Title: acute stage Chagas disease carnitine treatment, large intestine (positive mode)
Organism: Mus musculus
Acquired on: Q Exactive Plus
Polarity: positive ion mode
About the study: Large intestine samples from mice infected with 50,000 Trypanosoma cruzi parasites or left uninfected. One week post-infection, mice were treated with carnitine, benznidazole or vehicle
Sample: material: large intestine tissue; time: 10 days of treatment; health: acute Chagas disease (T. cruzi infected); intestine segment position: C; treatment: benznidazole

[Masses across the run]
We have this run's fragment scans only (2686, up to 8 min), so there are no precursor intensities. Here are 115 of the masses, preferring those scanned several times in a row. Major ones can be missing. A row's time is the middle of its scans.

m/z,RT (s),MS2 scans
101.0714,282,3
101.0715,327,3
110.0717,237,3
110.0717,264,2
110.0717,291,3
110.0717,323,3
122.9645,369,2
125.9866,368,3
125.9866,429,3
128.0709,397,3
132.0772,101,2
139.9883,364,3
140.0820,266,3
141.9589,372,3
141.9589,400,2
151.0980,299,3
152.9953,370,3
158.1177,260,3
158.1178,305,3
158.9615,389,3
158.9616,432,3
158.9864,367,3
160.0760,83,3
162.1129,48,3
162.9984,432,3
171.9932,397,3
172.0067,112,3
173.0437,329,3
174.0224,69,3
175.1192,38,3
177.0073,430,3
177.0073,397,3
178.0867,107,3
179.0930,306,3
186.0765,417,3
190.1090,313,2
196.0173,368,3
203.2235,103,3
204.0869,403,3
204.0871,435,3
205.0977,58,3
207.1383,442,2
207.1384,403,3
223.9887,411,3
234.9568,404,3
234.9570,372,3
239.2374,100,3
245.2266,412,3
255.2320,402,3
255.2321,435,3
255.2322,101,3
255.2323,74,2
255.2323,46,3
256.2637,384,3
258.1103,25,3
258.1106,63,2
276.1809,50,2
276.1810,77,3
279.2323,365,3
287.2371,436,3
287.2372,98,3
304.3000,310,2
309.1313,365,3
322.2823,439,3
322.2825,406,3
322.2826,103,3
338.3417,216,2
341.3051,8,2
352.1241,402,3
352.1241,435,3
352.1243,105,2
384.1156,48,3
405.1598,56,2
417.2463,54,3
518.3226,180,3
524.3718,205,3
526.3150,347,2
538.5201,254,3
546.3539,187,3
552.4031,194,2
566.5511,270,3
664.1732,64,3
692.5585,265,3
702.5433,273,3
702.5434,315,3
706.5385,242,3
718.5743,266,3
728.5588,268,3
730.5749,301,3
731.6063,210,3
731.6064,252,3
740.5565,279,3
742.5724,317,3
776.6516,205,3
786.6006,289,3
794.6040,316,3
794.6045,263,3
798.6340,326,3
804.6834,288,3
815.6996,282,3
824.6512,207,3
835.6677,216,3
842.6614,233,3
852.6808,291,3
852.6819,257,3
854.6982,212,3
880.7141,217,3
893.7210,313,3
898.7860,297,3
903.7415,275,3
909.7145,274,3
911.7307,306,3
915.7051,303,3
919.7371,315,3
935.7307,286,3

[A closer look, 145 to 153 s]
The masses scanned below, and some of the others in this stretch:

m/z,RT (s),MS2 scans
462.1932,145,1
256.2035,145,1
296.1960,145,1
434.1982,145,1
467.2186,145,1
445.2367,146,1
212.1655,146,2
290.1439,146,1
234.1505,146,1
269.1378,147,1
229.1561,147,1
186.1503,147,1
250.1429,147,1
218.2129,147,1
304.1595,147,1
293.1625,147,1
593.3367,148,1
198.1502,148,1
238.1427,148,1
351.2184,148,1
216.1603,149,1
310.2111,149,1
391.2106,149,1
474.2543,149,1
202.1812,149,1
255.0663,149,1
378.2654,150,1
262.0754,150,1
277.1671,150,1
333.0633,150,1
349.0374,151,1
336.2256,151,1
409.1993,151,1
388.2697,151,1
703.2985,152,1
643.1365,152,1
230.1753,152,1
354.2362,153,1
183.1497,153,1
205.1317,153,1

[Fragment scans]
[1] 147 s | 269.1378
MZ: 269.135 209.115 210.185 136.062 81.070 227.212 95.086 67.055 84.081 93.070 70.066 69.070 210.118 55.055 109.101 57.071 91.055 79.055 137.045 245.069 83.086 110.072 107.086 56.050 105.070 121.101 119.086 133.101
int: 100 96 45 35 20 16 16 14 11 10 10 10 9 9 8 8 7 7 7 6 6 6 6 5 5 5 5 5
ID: Fragments with one fitting formula: 121.101 C9H13+, 109.101 C8H13+, 107.086 C8H11+, 105.070 C8H9+, 95.086 C7H11+, 93.070 C7H9+, 91.055 C7H7+, 84.081 C5H10N+, 83.086 C6H11+, 81.070 C6H9+, 79.055 C6H7+, 70.066 C4H8N+, 69.070 C5H9+, 67.055 C5H7+, 57.071 C4H9+, 56.050 C3H6N+, 55.055 C4H7+. No confident formula. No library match.

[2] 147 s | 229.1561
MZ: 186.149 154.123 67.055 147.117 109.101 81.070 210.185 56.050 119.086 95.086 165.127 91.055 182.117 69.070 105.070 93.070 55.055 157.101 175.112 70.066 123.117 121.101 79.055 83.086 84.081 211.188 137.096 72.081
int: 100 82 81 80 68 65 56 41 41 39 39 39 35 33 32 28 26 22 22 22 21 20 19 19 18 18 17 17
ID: Fragments with one fitting formula: 157.101 C12H13+, 147.117 C11H15+, 123.117 C9H15+, 121.101 C9H13+, 119.086 C9H11+, 109.101 C8H13+, 105.070 C8H9+, 95.086 C7H11+, 93.070 C7H9+, 91.055 C7H7+, 84.081 C5H10N+, 83.086 C6H11+, 81.070 C6H9+, 79.055 C6H7+, 72.081 C4H10N+, 70.066 C4H8N+, 69.070 C5H9+, 67.055 C5H7+, 56.050 C3H6N+, 55.055 C4H7+. No confident formula. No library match.

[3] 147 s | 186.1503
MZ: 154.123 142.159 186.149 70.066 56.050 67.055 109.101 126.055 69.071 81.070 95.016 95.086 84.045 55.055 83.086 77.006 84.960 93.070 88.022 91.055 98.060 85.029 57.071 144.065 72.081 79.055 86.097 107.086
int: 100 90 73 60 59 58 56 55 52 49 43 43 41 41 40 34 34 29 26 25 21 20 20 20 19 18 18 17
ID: Fragments with one fitting formula: 142.159 C9H20N+, 109.101 C8H13+, 98.060 C5H8NO+, 95.086 C7H11+, 86.097 C5H12N+, 85.029 C4H5O2+, 84.045 C4H6NO+, 83.086 C6H11+, 81.070 C6H9+, 72.081 C4H10N+, 70.066 C4H8N+, 69.071 C5H9+, 67.055 C5H7+, 57.071 C4H9+, 56.050 C3H6N+, 55.055 C4H7+. No confident formula. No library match.

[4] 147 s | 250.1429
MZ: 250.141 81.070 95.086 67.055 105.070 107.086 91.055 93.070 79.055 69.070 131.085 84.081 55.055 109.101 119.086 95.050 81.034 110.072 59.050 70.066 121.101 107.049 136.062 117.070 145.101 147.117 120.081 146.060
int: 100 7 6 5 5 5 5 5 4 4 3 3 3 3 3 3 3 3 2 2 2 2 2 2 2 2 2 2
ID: Precursor loses C5H7NO3 to 121.101. Fragments with one fitting formula: 147.117 C11H15+, 145.101 C11H13+, 131.085 C10H11+, 121.101 C9H13+, 120.081 C8H10N+, 119.086 C9H11+, 117.070 C9H9+, 109.101 C8H13+, 107.086 C8H11+, 105.070 C8H9+, 95.086 C7H11+, 95.050 C6H7O+, 93.070 C7H9+, 91.055 C7H7+, 84.081 C5H10N+, 81.070 C6H9+, 81.034 C5H5O+, 79.055 C6H7+, 70.066 C4H8N+, 69.070 C5H9+, 67.055 C5H7+, 59.050 C3H7O+, 55.055 C4H7+. Formula candidates: C14H20NO3+ 0.38. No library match.

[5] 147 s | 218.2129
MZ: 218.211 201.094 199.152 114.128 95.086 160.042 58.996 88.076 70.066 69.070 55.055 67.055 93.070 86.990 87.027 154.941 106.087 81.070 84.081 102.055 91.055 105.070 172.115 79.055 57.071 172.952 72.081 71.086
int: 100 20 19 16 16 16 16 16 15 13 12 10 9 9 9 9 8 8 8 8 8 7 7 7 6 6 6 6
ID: Fragments with one fitting formula: 114.128 C7H16N+, 106.087 C4H12NO2+, 88.076 C4H10NO+, 72.081 C4H10N+, 71.086 C5H11+, 57.071 C4H9+. No confident formula. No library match.

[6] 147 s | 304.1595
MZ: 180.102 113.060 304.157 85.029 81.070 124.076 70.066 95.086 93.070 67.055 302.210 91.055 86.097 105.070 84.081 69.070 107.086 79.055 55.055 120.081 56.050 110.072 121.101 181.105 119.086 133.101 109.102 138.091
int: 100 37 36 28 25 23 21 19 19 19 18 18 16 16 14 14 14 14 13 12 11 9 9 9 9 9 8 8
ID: Fragments with one fitting formula: 121.101 C9H13+, 120.081 C8H10N+, 119.086 C9H11+, 113.060 C6H9O2+, 110.072 C5H8N3+, 109.102 C8H13+, 107.086 C8H11+, 105.070 C8H9+, 95.086 C7H11+, 93.070 C7H9+, 91.055 C7H7+, 86.097 C5H12N+, 85.029 C4H5O2+, 84.081 C5H10N+, 81.070 C6H9+, 79.055 C6H7+, 70.066 C4H8N+, 69.070 C5H9+, 67.055 C5H7+, 56.050 C3H6N+, 55.055 C4H7+. No confident formula. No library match.

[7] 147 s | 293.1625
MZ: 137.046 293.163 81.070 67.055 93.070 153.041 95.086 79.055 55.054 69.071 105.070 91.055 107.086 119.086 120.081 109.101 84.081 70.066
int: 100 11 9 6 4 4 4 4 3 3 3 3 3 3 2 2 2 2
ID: Fragments with one fitting formula: 81.070 C6H9+, 67.055 C5H7+. No confident formula. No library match.

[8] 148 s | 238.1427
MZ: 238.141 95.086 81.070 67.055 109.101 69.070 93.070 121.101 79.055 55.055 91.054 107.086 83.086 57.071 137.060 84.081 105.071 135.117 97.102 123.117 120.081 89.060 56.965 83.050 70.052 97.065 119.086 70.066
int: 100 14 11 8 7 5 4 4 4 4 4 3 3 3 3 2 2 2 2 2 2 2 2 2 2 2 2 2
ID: Precursor loses C5H7NO3 to 109.101. Fragments with one fitting formula: 135.117 C10H15+, 123.117 C9H15+, 121.101 C9H13+, 120.081 C8H10N+, 119.086 C9H11+, 109.101 C8H13+, 107.086 C8H11+, 105.071 C8H9+, 97.102 C7H13+, 97.065 C6H9O+, 95.086 C7H11+, 93.070 C7H9+, 91.054 C7H7+, 89.060 C4H9O2+, 84.081 C5H10N+, 83.086 C6H11+, 83.050 C5H7O+, 81.070 C6H9+, 79.055 C6H7+, 70.066 C4H8N+, 69.070 C5H9+, 67.055 C5H7+, 57.071 C4H9+, 55.055 C4H7+. No confident formula. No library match.

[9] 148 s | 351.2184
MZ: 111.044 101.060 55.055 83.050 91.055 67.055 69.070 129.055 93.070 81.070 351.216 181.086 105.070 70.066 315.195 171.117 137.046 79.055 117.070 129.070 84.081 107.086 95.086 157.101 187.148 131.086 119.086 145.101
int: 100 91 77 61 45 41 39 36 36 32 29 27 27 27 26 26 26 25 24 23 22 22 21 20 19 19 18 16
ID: C20H30O5, [M+H]+, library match (level 2). SMILES CCC=CCC(O)C=CC1C(O)CC2OC(=CCCCC(=O)O)CC21. Belongs to Hydroxy acids and derivatives.
Fragment ions:
- m/z 55.055 C4H7+
- m/z 67.055 C5H7+
- m/z 69.070 C5H9+
- m/z 79.055 C6H7+
- m/z 81.070 C6H9+
- m/z 83.050 C5H7O+
- m/z 91.055 C7H7+
- m/z 93.070 C7H9+
- m/z 95.086 C7H11+
- m/z 101.060 C5H9O2+
- m/z 105.070 C8H9+
- m/z 107.086 C8H11+
- m/z 111.044 C6H7O2+
- m/z 117.070 C9H9+
- m/z 119.086 C9H11+
- m/z 129.055 C6H9O3+
- m/z 129.070 C10H9+
- m/z 131.086 C10H11+
- m/z 157.101 C12H13+ (loss of C8H18O5)
- m/z 171.117 C13H15+ (loss of C7H16O5)
- m/z 181.086 C10H13O3+ (loss of C10H18O2)
- m/z 187.148 C14H19+ (loss of C6H12O5)
- m/z 351.216 C20H31O5+ (precursor)

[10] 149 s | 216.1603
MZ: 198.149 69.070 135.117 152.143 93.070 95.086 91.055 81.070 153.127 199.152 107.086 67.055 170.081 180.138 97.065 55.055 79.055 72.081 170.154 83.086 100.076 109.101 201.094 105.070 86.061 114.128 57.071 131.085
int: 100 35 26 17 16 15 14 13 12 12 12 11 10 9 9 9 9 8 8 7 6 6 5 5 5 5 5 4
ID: C11H22NO3+; most likely C11H21NO3 as [M+H]+. No structure assigned. (p = 0.93).
Fragment ions:
- m/z 55.055 C4H7+ (loss of C7H15NO3)
- m/z 57.071 C4H9+ (loss of C7H13NO3)
- m/z 67.055 C5H7+ (loss of C6H15NO3)
- m/z 69.070 C5H9+ (loss of C6H13NO3)
- m/z 72.081 C4H10N+ (loss of C7H12O3)
- m/z 79.055 C6H7+
- m/z 81.070 C6H9+ (loss of C5H13NO3)
- m/z 83.086 C6H11+ (loss of C5H11NO3)
- m/z 86.061 C4H8NO+ (loss of C7H14O2)
- m/z 91.055 C7H7+
- m/z 93.070 C7H9+
- m/z 95.086 C7H11+ (loss of C4H11NO3)
- m/z 97.065 C6H9O+ (loss of C5H13NO2)
- m/z 100.076 C5H10NO+ (loss of C6H12O2)
- m/z 105.070 C8H9+
- m/z 107.086 C8H11+
- m/z 109.101 C8H13+ (loss of C3H9NO3)
- m/z 114.128 C7H16N+ (loss of C4H6O3)
- m/z 131.085 C10H11+
- m/z 135.117 C10H15+
- m/z 152.143 C10H18N+ (loss of CH2O2 + H2O)
- m/z 153.127 C10H17O+ (loss of CH5NO2)
- m/z 170.154 C10H20NO+ (loss of CH2O2)
- m/z 180.138 C11H18NO+ (loss of 2 H2O)
- m/z 198.149 C11H20NO2+ (loss of H2O)

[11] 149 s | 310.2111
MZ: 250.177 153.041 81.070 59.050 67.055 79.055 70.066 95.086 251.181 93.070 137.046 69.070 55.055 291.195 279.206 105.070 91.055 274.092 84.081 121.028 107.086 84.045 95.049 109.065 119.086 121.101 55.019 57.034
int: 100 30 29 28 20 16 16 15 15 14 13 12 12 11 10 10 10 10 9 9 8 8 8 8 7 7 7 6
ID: Fragments with one fitting formula: 121.101 C9H13+, 119.086 C9H11+, 109.065 C7H9O+, 107.086 C8H11+, 105.070 C8H9+, 95.086 C7H11+, 95.049 C6H7O+, 93.070 C7H9+, 91.055 C7H7+, 84.081 C5H10N+, 84.045 C4H6NO+, 81.070 C6H9+, 79.055 C6H7+, 70.066 C4H8N+, 69.070 C5H9+, 67.055 C5H7+, 59.050 C3H7O+, 57.034 C3H5O+, 55.055 C4H7+, 55.019 C3H3O+. No confident formula. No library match.

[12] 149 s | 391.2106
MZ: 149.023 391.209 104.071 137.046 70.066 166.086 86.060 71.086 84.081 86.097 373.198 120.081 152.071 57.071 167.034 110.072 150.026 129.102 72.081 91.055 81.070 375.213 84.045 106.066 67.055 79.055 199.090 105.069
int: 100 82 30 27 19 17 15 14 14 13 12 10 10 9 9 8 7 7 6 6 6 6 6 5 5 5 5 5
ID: Fragments with one fitting formula: 120.081 C8H10N+, 110.072 C5H8N3+, 106.066 C7H8N+, 104.071 C4H10NO2+, 91.055 C7H7+, 86.097 C5H12N+, 86.060 C4H8NO+, 84.081 C5H10N+, 84.045 C4H6NO+, 81.070 C6H9+, 72.081 C4H10N+, 71.086 C5H11+, 70.066 C4H8N+, 67.055 C5H7+, 57.071 C4H9+. No confident formula. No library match.

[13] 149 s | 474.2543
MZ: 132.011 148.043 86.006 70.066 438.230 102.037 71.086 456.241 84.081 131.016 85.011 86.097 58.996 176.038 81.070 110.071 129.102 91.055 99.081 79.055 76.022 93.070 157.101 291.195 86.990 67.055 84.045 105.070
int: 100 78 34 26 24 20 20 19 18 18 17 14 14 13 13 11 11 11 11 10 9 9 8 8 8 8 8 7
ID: C23H40NO7S+; most likely C23H39NO7S as [M+H]+. No structure assigned. (p = 0.72).
Fragment ions:
- m/z 58.996 C2H3S+
- m/z 67.055 C5H7+
- m/z 70.066 C4H8N+
- m/z 71.086 C5H11+
- m/z 76.022 C2H6NS+
- m/z 79.055 C6H7+
- m/z 81.070 C6H9+
- m/z 84.045 C4H6NO+
- m/z 84.081 C5H10N+
- m/z 85.011 C4H5S+
- m/z 86.006 C3H4NS+
- m/z 86.097 C5H12N+
- m/z 86.990 C3H3OS+
- m/z 91.055 C7H7+
- m/z 93.070 C7H9+
- m/z 99.081 C6H11O+
- m/z 102.037 C4H8NS+
- m/z 105.070 C8H9+
- m/z 131.016 C5H7O2S+
- m/z 132.011 C4H6NO2S+
- m/z 148.043 C5H10NO2S+
- m/z 157.101 C12H13+
- m/z 176.038 C6H10NO3S+
- m/z 438.230 C23H36NO5S+ (loss of 2 H2O)
- m/z 456.241 C23H38NO6S+ (loss of H2O)

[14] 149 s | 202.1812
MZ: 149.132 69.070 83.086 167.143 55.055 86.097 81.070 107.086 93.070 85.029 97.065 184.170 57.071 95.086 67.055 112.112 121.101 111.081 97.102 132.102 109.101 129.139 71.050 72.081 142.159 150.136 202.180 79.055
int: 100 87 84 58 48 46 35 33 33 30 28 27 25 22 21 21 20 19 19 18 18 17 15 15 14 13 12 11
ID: Composition C11H24NO2+; not identified further. (p = 1.00).
Fragment ions:
- m/z 55.055 C4H7+ (loss of C7H17NO2)
- m/z 57.071 C4H9+ (loss of C7H15NO2)
- m/z 67.055 C5H7+
- m/z 69.070 C5H9+ (loss of C6H15NO2)
- m/z 71.050 C4H7O+ (loss of C7H17NO)
- m/z 72.081 C4H10N+ (loss of C7H14O2)
- m/z 79.055 C6H7+
- m/z 81.070 C6H9+
- m/z 83.086 C6H11+ (loss of C5H13NO2)
- m/z 85.029 C4H5O2+
- m/z 86.097 C5H12N+ (loss of C6H12O2)
- m/z 93.070 C7H9+
- m/z 95.086 C7H11+
- m/z 97.065 C6H9O+
- m/z 97.102 C7H13+ (loss of C4H11NO2)
- m/z 107.086 C8H11+
- m/z 109.101 C8H13+
- m/z 111.081 C7H11O+
- m/z 112.112 C7H14N+ (loss of C4H10O2)
- m/z 121.101 C9H13+
- m/z 132.102 C6H14NO2+ (loss of C5H10)
- m/z 142.159 C9H20N+ (loss of C2H4O2)
- m/z 149.132 C11H17+ (loss of 2 H2O + NH3)
- m/z 167.143 C11H19O+ (loss of H2O + NH3)
- m/z 184.170 C11H22NO+ (loss of H2O)
- m/z 202.180 C11H24NO2+ (precursor)

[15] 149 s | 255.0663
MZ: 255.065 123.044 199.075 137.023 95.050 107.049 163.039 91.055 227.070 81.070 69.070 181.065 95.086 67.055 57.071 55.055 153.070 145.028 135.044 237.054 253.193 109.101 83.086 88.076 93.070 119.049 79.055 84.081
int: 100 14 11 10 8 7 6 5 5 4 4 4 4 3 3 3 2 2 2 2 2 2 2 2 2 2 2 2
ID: Fragments with one fitting formula: 123.044 C7H7O2+, 107.049 C7H7O+, 91.055 C7H7+, 88.076 C4H10NO+, 84.081 C5H10N+, 69.070 C5H9+, 67.055 C5H7+, 57.071 C4H9+, 55.055 C4H7+. No confident formula. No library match.

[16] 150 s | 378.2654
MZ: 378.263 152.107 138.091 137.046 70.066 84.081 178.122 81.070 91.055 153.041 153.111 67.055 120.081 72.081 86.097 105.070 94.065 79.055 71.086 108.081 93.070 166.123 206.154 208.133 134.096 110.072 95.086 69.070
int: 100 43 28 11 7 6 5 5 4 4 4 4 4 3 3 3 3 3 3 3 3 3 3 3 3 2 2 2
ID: Formula candidates: C22H36NO4+ 0.75. Assuming C22H36NO4+: assigned product ions: 208.133 C12H18NO2+, 206.154 C13H20NO+, 178.122 C11H16NO+, 166.123 C10H16NO+, 152.107 C9H14NO+, 138.091 C8H12NO+, 134.096 C9H12N+, 120.081 C8H10N+, 108.081 C7H10N+, 105.070 C8H9+, 95.086 C7H11+, 94.065 C6H8N+, 93.070 C7H9+, 91.055 C7H7+, 86.097 C5H12N+, 84.081 C5H10N+, 81.070 C6H9+, 79.055 C6H7+, 72.081 C4H10N+, 71.086 C5H11+, 70.066 C4H8N+, 69.070 C5H9+, 67.055 C5H7+. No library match.

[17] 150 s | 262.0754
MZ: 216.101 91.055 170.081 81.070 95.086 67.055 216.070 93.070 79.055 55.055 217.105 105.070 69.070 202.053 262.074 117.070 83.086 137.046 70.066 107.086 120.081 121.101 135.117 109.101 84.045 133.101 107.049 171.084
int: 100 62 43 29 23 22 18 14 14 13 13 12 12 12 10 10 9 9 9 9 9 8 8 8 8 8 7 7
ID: Best ion formula, uncertain: C10H16NO5S+. (p = 0.88). Likely class: Carboxylic acids and derivatives. A better scan would help confirm this.
Fragment ions:
- m/z 55.055 C4H7+
- m/z 67.055 C5H7+ (loss of C5H9NO5S)
- m/z 69.070 C5H9+ (loss of C5H7NO5S)
- m/z 70.066 C4H8N+ (loss of C6H8O5S)
- m/z 79.055 C6H7+ (loss of C4H9NO5S)
- m/z 81.070 C6H9+ (loss of C4H7NO5S)
- m/z 83.086 C6H11+ (loss of C4H5NO5S)
- m/z 84.045 C4H6NO+ (loss of C6H10O4S)
- m/z 91.055 C7H7+ (loss of C3H9NO5S)
- m/z 93.070 C7H9+ (loss of C3H7NO5S)
- m/z 95.086 C7H11+ (loss of C3H5NO5S)
- m/z 105.070 C8H9+ (loss of C2H7NO5S)
- m/z 107.049 C7H7O+ (loss of C3H9NO4S)
- m/z 107.086 C8H11+ (loss of C2H5NO5S)
- m/z 109.101 C8H13+ (loss of C2H3NO5S)
- m/z 117.070 C9H9+
- m/z 120.081 C8H10N+ (loss of C2H6O5S)
- m/z 121.101 C9H13+ (loss of CH3NO5S)
- m/z 133.101 C10H13+ (loss of H3NO5S)
- m/z 135.117 C10H15+ (loss of HNO5S)
- m/z 170.081 C8H12NO3+ (loss of C2H4O2S)
- m/z 202.053 C8H12NO3S+ (loss of C2H4O2)
- m/z 216.070 C9H14NO3S+ (loss of CH2O2)
- m/z 262.074 C10H16NO5S+ (precursor)

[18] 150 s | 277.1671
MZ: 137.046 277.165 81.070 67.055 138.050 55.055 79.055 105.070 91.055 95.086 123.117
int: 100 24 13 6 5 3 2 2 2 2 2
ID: Fragments with one fitting formula: 81.070 C6H9+, 67.055 C5H7+. No confident formula. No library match.

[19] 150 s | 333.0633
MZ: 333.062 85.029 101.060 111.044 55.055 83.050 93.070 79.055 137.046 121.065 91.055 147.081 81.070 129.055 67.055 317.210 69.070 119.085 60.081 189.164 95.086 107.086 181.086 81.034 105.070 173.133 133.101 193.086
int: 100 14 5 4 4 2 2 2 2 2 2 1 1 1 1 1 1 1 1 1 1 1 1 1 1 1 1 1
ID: Fragments with one fitting formula: 133.101 C10H13+, 129.055 C6H9O3+, 119.085 C9H11+, 111.044 C6H7O2+, 107.086 C8H11+, 105.070 C8H9+, 101.060 C5H9O2+, 95.086 C7H11+, 93.070 C7H9+, 91.055 C7H7+, 85.029 C4H5O2+, 83.050 C5H7O+, 81.070 C6H9+, 81.034 C5H5O+, 79.055 C6H7+, 69.070 C5H9+, 67.055 C5H7+, 60.081 C3H10N+, 55.055 C4H7+. Formula candidates: C13H17O8S+ 0.25. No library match.

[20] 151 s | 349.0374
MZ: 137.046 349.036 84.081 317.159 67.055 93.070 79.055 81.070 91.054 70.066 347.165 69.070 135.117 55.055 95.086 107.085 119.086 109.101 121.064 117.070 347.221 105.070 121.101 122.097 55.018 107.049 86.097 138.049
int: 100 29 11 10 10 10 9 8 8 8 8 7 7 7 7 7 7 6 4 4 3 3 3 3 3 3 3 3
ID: Likely Sulfadimethoxine, COc1cc(NS(=O)(=O)c2ccc(N)cc2)nc(OC)n1 (C12H14N4O4S, [M+K]+). A better scan would help confirm this. (p = 0.76).
Fragment ions:
- m/z 55.055 C4H7+
- m/z 67.055 C5H7+
- m/z 69.070 C5H9+
- m/z 70.066 C4H8N+
- m/z 79.055 C6H7+
- m/z 81.070 C6H9+
- m/z 84.081 C5H10N+
- m/z 91.054 C7H7+
- m/z 93.070 C7H9+
- m/z 95.086 C7H11+
- m/z 107.085 C8H11+
- m/z 109.101 C8H13+
- m/z 119.086 C9H11+
- m/z 137.046 C5H5N4O+
- m/z 349.036 C12H14KN4O4S+ (precursor)
Structure candidates for C12H14N4O4S [M+K]+, most likely first:
- Sulfadimethoxine, COc1cc(NS(=O)(=O)c2ccc(N)cc2)nc(OC)n1: 0.76
- not listed: 0.24

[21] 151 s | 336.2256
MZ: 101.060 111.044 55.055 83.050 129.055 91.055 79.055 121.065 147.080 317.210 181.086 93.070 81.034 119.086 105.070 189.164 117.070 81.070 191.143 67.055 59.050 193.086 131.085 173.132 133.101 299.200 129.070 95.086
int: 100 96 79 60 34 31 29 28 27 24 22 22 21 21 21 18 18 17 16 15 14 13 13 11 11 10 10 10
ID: Best ion formula, uncertain: C20H31O4+. What was isolated is the M+1 isotope of that ion. (p = 0.73)

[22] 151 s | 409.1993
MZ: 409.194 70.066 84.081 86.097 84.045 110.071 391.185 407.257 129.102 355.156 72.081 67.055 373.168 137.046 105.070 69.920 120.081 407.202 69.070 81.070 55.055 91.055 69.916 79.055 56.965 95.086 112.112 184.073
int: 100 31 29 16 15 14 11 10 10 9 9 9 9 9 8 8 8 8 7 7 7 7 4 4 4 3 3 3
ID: Fragments with one fitting formula: 120.081 C8H10N+, 112.112 C7H14N+, 110.071 C5H8N3+, 105.070 C8H9+, 95.086 C7H11+, 91.055 C7H7+, 86.097 C5H12N+, 84.081 C5H10N+, 84.045 C4H6NO+, 81.070 C6H9+, 79.055 C6H7+, 72.081 C4H10N+, 70.066 C4H8N+, 69.070 C5H9+, 67.055 C5H7+, 55.055 C4H7+. No confident formula. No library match.

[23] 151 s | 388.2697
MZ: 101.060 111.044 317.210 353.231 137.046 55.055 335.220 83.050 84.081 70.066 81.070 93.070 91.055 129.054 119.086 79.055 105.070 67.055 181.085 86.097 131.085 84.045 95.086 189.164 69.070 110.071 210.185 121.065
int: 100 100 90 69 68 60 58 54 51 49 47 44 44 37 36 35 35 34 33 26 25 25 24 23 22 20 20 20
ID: Composition C20H38NO6+; not identified further. (p = 1.00). Likely class: Fatty Acyls.
Fragment ions:
- m/z 55.055 C4H7+
- m/z 67.055 C5H7+
- m/z 69.070 C5H9+
- m/z 79.055 C6H7+
- m/z 81.070 C6H9+
- m/z 83.050 C5H7O+
- m/z 91.055 C7H7+
- m/z 93.070 C7H9+
- m/z 95.086 C7H11+
- m/z 101.060 C5H9O2+
- m/z 105.070 C8H9+
- m/z 111.044 C6H7O2+
- m/z 119.086 C9H11+
- m/z 121.065 C8H9O+
- m/z 129.054 C6H9O3+
- m/z 131.085 C10H11+
- m/z 137.046 C4H9O5+
- m/z 189.164 C14H21+

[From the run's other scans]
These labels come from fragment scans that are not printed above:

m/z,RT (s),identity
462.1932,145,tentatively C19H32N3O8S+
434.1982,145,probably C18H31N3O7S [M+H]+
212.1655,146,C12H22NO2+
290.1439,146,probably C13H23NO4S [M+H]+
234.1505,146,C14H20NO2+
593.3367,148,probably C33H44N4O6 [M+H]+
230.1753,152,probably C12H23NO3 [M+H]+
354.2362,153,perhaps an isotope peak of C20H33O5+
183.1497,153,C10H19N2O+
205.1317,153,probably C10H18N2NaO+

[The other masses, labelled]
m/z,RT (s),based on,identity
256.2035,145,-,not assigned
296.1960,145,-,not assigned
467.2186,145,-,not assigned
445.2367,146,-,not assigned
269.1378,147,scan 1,not assigned
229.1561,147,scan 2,not assigned
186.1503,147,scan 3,not assigned
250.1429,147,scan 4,not assigned
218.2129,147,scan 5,not assigned
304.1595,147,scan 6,not assigned
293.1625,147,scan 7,not assigned
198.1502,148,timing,probably [M+H-H2O]+ of the molecule that gives 216.1603 (C11H21NO3)
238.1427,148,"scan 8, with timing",probably [M+Na]+ of the molecule that gives 216.1603 (C11H21NO3)
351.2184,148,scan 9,"putatively CCC=CCC(O)C=CC1C(O)CC2OC(=CCCCC(=O)O)CC21, C20H30O5 [M+H]+"
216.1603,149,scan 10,probably C11H21NO3 [M+H]+
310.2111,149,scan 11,not assigned
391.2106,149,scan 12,not assigned
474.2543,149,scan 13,probably C23H39NO7S [M+H]+
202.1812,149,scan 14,C11H24NO2+
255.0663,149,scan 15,not assigned
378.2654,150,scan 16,not assigned
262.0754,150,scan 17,tentatively C10H16NO5S+
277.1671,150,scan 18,not assigned
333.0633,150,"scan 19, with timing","probably [M+Na]+ of the molecule that gives 349.0374 (likely Sulfadimethoxine), often an added standard"
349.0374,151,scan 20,"likely Sulfadimethoxine, C12H14N4O4S [M+K]+, often an added standard"
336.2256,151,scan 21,perhaps an isotope peak of C20H31O4+
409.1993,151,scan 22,not assigned
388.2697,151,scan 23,C20H38NO6+
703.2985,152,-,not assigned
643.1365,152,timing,"probably [2M+Na]+ of the molecule that gives 349.0374 (likely Sulfadimethoxine), often an added standard"

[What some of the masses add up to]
- At 149 s, 3 masses probably come from one molecule, C11H21NO3: 216.1603 [M+H]+, 238.1427 [M+Na]+ and 198.1502 [M+H-H2O]+.
- At 151 s, 3 masses probably come from one molecule, likely Sulfadimethoxine (C12H14N4O4S), often an added standard: 349.0374 [M+K]+, 333.0633 [M+Na]+ and 643.1365 [2M+Na]+.